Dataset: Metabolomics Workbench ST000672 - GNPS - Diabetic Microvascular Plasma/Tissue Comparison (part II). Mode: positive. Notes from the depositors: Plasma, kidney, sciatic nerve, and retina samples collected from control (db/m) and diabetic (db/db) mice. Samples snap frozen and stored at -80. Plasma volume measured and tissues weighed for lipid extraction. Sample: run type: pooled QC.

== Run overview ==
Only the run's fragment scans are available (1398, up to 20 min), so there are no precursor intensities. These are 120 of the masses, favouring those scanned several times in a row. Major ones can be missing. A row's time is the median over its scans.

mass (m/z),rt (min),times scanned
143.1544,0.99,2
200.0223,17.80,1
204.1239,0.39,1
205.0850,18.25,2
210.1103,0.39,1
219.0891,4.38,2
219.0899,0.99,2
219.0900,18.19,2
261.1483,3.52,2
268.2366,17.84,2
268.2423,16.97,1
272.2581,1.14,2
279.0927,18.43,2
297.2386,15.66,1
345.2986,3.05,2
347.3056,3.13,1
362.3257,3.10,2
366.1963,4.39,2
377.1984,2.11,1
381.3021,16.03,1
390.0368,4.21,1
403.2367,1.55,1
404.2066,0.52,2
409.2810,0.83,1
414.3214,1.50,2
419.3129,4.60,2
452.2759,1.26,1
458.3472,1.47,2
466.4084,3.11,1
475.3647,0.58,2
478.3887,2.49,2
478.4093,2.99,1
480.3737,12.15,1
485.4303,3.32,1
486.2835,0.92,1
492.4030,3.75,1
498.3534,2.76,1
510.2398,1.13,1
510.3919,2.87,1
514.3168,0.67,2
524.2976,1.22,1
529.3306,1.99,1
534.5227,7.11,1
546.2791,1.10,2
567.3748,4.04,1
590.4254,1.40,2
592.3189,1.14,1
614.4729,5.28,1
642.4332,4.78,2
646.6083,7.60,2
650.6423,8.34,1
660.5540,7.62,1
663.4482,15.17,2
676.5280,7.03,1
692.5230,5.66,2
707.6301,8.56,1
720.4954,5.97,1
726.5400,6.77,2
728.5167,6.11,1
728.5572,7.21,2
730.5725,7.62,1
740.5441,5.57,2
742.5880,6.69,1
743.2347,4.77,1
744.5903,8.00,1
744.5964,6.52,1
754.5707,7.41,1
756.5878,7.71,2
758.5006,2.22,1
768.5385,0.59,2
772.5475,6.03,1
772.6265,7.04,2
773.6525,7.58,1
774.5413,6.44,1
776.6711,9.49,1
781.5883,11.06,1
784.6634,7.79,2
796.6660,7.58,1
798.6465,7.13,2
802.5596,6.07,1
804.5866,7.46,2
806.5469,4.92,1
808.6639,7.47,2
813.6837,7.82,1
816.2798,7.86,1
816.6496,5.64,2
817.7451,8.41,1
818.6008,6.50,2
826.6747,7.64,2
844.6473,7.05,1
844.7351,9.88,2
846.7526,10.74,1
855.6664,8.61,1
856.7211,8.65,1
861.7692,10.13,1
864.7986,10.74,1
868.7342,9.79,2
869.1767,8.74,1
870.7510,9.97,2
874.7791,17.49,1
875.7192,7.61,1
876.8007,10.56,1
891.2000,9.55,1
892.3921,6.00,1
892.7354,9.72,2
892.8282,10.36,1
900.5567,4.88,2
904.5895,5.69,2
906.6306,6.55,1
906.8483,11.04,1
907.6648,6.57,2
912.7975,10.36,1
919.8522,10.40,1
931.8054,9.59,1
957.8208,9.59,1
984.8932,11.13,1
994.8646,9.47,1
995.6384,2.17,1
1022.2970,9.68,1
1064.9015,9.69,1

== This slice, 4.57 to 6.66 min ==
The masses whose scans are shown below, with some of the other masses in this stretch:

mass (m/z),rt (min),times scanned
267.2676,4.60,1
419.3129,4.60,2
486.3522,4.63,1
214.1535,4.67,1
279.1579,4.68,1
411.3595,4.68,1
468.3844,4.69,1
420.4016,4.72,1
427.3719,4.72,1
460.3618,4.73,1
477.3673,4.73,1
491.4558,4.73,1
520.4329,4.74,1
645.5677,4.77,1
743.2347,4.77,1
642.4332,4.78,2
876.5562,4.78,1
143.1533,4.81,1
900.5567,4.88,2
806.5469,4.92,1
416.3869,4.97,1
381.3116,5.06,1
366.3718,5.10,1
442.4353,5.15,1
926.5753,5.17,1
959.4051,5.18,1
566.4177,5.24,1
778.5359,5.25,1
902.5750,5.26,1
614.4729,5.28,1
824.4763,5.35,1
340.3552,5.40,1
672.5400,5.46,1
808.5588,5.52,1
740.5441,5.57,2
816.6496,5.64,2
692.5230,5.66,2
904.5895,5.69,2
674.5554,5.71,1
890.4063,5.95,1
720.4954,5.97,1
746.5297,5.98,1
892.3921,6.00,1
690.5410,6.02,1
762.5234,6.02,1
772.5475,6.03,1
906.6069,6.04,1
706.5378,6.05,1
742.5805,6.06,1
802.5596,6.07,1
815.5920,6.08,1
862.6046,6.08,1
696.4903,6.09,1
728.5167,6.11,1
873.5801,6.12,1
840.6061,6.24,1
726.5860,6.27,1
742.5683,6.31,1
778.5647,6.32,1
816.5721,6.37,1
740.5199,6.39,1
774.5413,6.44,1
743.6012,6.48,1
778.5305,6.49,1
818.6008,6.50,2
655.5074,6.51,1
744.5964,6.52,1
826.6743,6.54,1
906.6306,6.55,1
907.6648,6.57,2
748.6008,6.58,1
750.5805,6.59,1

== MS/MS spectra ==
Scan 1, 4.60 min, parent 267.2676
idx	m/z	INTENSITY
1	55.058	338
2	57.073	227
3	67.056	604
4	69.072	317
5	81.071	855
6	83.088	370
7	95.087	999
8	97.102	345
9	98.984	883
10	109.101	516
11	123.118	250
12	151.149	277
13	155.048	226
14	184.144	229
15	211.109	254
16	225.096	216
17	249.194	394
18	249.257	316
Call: Small ions: 151.149 C11H19+, 123.118 C9H15+, 109.101 C8H13+, 97.102 C7H13+, 95.087 C7H11+, 81.071 C6H9+. No confident formula. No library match.

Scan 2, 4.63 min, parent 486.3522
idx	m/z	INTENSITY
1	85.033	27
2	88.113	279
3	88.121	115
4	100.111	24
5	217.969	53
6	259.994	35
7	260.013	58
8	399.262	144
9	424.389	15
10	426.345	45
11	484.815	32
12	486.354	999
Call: Small ions: 100.111 C6H14N+, 88.113 C5H14N+. No confident formula. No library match.

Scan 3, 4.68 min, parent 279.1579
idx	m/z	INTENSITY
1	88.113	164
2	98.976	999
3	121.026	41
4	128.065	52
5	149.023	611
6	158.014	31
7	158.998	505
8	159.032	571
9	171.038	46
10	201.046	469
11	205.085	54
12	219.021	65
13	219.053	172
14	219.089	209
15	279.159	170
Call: Reads as calcium adduct ion (CaC10H27N2O4+). Estimated probability 0.73.

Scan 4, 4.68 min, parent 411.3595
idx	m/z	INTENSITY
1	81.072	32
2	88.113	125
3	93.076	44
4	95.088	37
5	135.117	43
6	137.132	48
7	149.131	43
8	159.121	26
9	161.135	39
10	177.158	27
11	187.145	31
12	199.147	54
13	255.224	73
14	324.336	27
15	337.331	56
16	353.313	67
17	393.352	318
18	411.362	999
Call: Ion formula probably C29H47O+.

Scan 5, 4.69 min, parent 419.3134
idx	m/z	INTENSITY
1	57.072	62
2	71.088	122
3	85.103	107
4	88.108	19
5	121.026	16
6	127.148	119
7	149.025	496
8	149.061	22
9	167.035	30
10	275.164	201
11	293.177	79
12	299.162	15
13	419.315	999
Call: [M+H]+ of C26H42O4; probably Diisononyl phthalate, CC(C)CCCCCCOC(=O)c1ccccc1C(=O)OCCCCCCC(C)C or a near isomer. Estimated probability 0.76.
Peaks: m/z 127.148 C9H19+; m/z 149.025 C8H5O3+; m/z 149.061 C9H9O2+; m/z 167.035 C8H7O4+; m/z 275.164 C17H23O3+ (C9H20O lost); m/z 293.177 C17H25O4+ (C9H18 lost); m/z 419.315 C26H43O4+ (precursor)

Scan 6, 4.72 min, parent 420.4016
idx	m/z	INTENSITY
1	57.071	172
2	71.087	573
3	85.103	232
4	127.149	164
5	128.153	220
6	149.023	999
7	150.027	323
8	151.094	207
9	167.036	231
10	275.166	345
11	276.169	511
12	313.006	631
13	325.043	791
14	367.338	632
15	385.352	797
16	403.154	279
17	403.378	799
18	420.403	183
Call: Neutral losses: NH3 to 403.378. Small ions: 127.149 C9H19+, 57.071 C4H9+. No confident formula. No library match.

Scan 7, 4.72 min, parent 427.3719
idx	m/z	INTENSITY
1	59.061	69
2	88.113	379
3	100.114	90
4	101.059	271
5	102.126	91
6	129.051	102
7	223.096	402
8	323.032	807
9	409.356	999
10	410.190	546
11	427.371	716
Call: Small ions: 88.113 C5H14N+, 59.061 C2H7N2+. No confident formula. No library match.

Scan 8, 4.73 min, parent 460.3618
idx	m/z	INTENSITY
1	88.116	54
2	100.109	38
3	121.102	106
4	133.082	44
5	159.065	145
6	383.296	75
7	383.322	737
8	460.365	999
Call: Ion formula C25H50NO6+; adduct and structure open. This scan alone may not settle the call.

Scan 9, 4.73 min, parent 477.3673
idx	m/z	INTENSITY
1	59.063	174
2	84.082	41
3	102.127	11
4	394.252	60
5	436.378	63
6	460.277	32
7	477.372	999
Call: Small ions: 102.127 C6H16N+, 84.082 C5H10N+. Possible markers: 84.082 (lysine or pipecolate immonium). No confident formula. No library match.

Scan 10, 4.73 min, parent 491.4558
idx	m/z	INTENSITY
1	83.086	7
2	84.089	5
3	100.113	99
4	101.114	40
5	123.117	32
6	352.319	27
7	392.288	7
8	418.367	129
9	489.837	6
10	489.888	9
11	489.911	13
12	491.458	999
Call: [M+H]+ of C31H58N2O2; a weak lead is CCCCCCCCCCCCCCCCCCC1CC(=O)N(C2CC(C)(C)NC(C)(C)C2)C1=O or something close to it. Estimated probability 0.70.
Peaks: m/z 83.086 C6H11+; m/z 100.113 C6H14N+; m/z 123.117 C9H15+; m/z 352.319 C22H42NO2+ (C9H17N lost); m/z 418.367 C27H48NO2+ (C4H11N lost); m/z 491.458 C31H59N2O2+ (precursor)

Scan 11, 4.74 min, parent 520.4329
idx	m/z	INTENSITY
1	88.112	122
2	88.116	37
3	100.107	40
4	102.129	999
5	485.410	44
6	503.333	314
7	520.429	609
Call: Small ions: 102.129 C6H16N+, 88.112 C5H14N+. No confident formula. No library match.

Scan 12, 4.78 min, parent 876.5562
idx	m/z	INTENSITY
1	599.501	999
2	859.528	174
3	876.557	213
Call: Level 3: PI 36:4 | C45H79O13P | [M+NH4]+.
Peaks: m/z 859.528 C45H80O13P+ (NH3 lost); m/z 876.557 C45H83NO13P+ (precursor)

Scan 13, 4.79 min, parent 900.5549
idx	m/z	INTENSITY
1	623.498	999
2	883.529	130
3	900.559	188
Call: Lipid: PI 38:6 (C47H79O13P, [M+NH4]+).
Peaks: m/z 883.529 C47H80O13P+ (NH3 lost); m/z 900.559 C47H83NO13P+ (precursor)

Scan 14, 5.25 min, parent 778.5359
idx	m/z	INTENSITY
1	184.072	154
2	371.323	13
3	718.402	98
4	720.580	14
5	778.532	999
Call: Likely formula C44H76NO8P ([M+H]+, ion C44H77NO8P+). Estimated probability 0.82. Class: Glycerophospholipids.
Peaks: m/z 184.072 C5H15NO4P+; m/z 778.532 C44H77NO8P+ (precursor)

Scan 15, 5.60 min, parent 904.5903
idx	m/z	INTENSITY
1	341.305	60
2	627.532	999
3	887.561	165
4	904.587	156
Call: Likely formula C47H83O13P ([M+NH4]+, ion C47H87NO13P+). Estimated probability 0.99.
Peaks: m/z 341.305 C21H41O3+; m/z 887.561 C47H84O13P+ (NH3 lost); m/z 904.587 C47H87NO13P+ (precursor)

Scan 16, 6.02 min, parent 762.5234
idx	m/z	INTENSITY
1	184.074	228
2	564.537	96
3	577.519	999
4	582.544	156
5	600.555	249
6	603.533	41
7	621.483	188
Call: [M+H]+ of PS 34:1, C40H76NO10P (rule-based lipid annotation).
Peaks: m/z 564.537 C36H70NO3+ (C4H7O7P lost); m/z 577.519 C37H69O4+ (C3H8NO6P lost); m/z 582.544 C36H72NO4+ (C4H5O6P lost); m/z 600.555 C36H74NO5+ (C4H3O5P lost); m/z 603.533 C39H71O4+ (CH6NO6P lost); m/z 621.483 C34H70O7P+ (C6H7NO3 lost)

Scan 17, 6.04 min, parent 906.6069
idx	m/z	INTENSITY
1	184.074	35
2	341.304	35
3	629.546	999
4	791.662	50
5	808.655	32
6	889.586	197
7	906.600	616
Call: Fragments are those of a phosphatidylinositol. Mass fits PI 38:3, C47H85O13P, as [M+NH4]+.
Peaks: m/z 889.586 C47H86O13P+ (NH3 lost); m/z 906.600 C47H89NO13P+ (precursor)

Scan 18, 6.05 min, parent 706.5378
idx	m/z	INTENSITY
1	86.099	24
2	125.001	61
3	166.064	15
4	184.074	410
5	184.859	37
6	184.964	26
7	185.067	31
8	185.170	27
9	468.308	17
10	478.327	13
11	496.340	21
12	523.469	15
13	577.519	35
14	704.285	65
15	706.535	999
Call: [M+H]+ of PC 30:0, C38H76NO8P (rule-based lipid annotation). Only the total of carbons and double bonds is known.
Peaks: m/z 125.001 C2H6O4P+; m/z 184.074 C5H15NO4P+; m/z 468.308 C22H47NO7P+; m/z 496.340 C24H51NO7P+; m/z 577.519 C37H69O4+; m/z 706.535 C38H77NO8P+ (precursor)

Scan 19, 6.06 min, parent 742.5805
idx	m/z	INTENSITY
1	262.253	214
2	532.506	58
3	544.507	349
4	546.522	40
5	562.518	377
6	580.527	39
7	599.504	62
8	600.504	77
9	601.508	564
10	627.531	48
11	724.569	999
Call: Likely formula C42H79NO9 ([M+H]+, ion C42H80NO9+). Estimated probability 0.99.
Peaks: m/z 262.253 C18H32N+; m/z 532.506 C35H66NO2+; m/z 544.507 C36H66NO2+ (C6H14O7 lost); m/z 546.522 C36H68NO2+ (C6H12O7 lost); m/z 562.518 C36H68NO3+ (C6H12O6 lost); m/z 599.504 C39H67O4+; m/z 601.508 C35H69O7+ (C7H11NO2 lost); m/z 627.531 C41H71O4+; m/z 724.569 C42H78NO8+ (H2O lost)

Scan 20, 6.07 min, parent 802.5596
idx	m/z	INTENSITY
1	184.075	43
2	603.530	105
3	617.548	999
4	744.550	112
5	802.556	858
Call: Lipid: PS 37:2 (C43H80NO10P, [M+H]+).
Peaks: m/z 744.550 C41H79NO8P+ (C2H2O2 lost); m/z 802.556 C43H81NO10P+ (precursor)

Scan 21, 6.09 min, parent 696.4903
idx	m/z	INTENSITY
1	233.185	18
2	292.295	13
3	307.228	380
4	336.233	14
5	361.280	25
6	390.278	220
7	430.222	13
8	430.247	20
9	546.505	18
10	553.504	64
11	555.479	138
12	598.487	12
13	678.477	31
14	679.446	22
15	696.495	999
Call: Ion formula C39H71NO7P+; adduct and structure open. Estimated probability 0.95.
Peaks: m/z 307.228 C19H31O3+; m/z 390.278 C20H41NO4P+; m/z 555.479 C37H63O3+ (C2H8NO4P lost); m/z 696.495 C39H71NO7P+ (precursor)

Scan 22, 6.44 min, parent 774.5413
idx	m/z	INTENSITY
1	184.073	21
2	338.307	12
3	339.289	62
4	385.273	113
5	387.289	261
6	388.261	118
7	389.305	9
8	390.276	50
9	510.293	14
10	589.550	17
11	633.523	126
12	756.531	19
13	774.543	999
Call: Ion formula C45H77NO7P+; adduct and structure open. Estimated probability 0.99.
Peaks: m/z 184.073 C5H15NO4P+; m/z 338.307 C21H40NO2+; m/z 339.289 C21H39O3+; m/z 387.289 C25H39O3+; m/z 390.276 C20H41NO4P+; m/z 756.531 C45H75NO6P+ (H2O lost); m/z 774.543 C45H77NO7P+ (precursor)

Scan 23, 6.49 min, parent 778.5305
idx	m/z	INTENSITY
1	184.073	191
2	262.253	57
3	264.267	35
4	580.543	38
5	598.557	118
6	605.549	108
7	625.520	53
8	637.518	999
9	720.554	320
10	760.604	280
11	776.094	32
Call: Ion formula probably C44H77NO8P+. This scan alone may not settle the call.

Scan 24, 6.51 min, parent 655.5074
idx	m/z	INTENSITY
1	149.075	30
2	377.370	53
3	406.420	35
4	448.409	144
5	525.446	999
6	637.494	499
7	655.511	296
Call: Ion formula probably C37H71N2O5S+. Estimated probability 0.53.
Peaks: m/z 637.494 C37H69N2O4S+ (H2O lost); m/z 655.511 C37H71N2O5S+ (precursor)

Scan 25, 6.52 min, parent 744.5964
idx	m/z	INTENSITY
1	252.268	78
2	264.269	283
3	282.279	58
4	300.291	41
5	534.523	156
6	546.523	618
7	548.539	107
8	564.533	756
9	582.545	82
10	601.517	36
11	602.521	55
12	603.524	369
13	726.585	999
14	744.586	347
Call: A weak lead: HexCer 36:1;O3, C42H81NO9, [M+H]+. Estimated probability 0.54.
Peaks: m/z 252.268 C17H34N+; m/z 264.269 C18H34N+; m/z 282.279 C18H36NO+; m/z 300.291 C18H38NO2+; m/z 534.523 C35H68NO2+; m/z 546.523 C36H68NO2+ (C6H14O7 lost); m/z 548.539 C36H70NO2+ (C6H12O7 lost); m/z 564.533 C36H70NO3+ (C6H12O6 lost); m/z 582.545 C36H72NO4+ (C6H10O5 lost); m/z 603.524 C35H71O7+ (C7H11NO2 lost); m/z 726.585 C42H80NO8+ (H2O lost)

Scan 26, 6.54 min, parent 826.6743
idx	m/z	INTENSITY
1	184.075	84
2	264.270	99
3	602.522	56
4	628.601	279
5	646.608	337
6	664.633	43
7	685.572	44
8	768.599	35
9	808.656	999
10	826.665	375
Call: Ion formula C48H92NO9+; adduct and structure open.

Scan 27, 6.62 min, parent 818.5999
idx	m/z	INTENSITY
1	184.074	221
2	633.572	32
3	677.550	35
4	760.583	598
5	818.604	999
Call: Probably PC O-40:7, C48H84NO7P, as [M+H]+. Estimated probability 0.82.
Peaks: m/z 184.074 C5H15NO4P+; m/z 818.604 C48H85NO7P+ (precursor)

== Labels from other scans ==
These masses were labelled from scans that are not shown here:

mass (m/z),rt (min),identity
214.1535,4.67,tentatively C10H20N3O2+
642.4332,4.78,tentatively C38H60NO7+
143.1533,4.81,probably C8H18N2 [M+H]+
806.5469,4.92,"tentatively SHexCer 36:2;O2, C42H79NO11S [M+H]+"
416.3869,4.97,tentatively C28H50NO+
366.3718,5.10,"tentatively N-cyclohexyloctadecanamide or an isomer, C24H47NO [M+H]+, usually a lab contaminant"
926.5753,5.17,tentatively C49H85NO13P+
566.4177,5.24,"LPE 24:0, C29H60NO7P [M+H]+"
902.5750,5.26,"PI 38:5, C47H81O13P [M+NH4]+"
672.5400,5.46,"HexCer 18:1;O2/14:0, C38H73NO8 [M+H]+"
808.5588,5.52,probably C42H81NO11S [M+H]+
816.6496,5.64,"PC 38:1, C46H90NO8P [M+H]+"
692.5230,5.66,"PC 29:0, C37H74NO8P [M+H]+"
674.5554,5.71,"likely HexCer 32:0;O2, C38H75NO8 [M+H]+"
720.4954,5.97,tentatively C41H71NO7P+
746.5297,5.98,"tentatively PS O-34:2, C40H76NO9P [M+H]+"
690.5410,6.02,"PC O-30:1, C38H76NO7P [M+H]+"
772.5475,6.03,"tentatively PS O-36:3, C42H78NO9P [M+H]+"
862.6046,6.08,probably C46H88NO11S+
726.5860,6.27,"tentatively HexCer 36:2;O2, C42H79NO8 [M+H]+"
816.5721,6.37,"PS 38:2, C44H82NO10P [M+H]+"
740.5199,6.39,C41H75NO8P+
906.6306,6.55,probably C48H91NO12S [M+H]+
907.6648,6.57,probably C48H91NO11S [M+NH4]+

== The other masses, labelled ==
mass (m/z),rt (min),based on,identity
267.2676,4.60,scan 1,not assigned
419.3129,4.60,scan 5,"likely Diisononyl phthalate or an isomer, C26H42O4 [M+H]+, usually a lab contaminant"
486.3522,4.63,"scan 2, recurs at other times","not assigned (perhaps background, or a peak's tail)"
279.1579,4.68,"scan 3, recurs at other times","probably a calcium adduct ion (perhaps background, or a peak's tail)"
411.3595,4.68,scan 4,tentatively C29H47O+
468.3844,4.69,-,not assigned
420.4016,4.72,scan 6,not assigned
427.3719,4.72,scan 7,not assigned
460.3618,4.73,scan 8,probably C25H50NO6+
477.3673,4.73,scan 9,not assigned
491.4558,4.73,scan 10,"tentatively CCCCCCCCCCCCCCCCCCC1CC(=O)N(C2CC(C)(C)NC(C)(C)C2)C1=O or an isomer, C31H58N2O2 [M+H]+, usually a lab contaminant"
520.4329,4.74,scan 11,not assigned
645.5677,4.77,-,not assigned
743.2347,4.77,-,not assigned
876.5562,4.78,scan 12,"PI 36:4, C45H79O13P [M+NH4]+"
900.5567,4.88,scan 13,"PI 38:6, C47H79O13P [M+NH4]+"
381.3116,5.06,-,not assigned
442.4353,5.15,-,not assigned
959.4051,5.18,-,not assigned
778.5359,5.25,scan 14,probably C44H76NO8P [M+H]+
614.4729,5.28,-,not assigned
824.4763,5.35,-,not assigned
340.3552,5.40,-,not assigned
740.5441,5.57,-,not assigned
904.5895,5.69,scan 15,probably C47H83O13P [M+NH4]+
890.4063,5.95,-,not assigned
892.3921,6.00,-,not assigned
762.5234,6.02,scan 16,"PS 34:1, C40H76NO10P [M+H]+"
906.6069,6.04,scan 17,"PI 38:3, C47H85O13P [M+NH4]+"
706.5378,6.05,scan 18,"PC 30:0, C38H76NO8P [M+H]+"
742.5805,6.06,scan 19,probably C42H79NO9 [M+H]+
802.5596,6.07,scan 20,"PS 37:2, C43H80NO10P [M+H]+"
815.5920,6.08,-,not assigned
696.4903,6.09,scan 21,C39H71NO7P+
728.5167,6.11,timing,probably [M+Na]+ of the molecule that gives 706.5378 (PC 30:0)
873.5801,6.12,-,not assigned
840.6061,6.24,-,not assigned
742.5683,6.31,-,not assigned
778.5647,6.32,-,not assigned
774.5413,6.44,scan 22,C45H77NO7P+
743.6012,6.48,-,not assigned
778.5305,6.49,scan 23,tentatively C44H77NO8P+
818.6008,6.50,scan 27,"likely PC O-40:7, C48H84NO7P [M+H]+"
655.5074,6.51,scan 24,tentatively C37H71N2O5S+
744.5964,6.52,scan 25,"tentatively HexCer 36:1;O3, C42H81NO9 [M+H]+"
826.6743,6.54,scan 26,probably C48H92NO9+
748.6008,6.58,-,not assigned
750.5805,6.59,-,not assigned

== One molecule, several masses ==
- At 6.05 min, 2 masses probably come from one molecule, PC 30:0 (C38H76NO8P): 706.5378 [M+H]+ and 728.5167 [M+Na]+.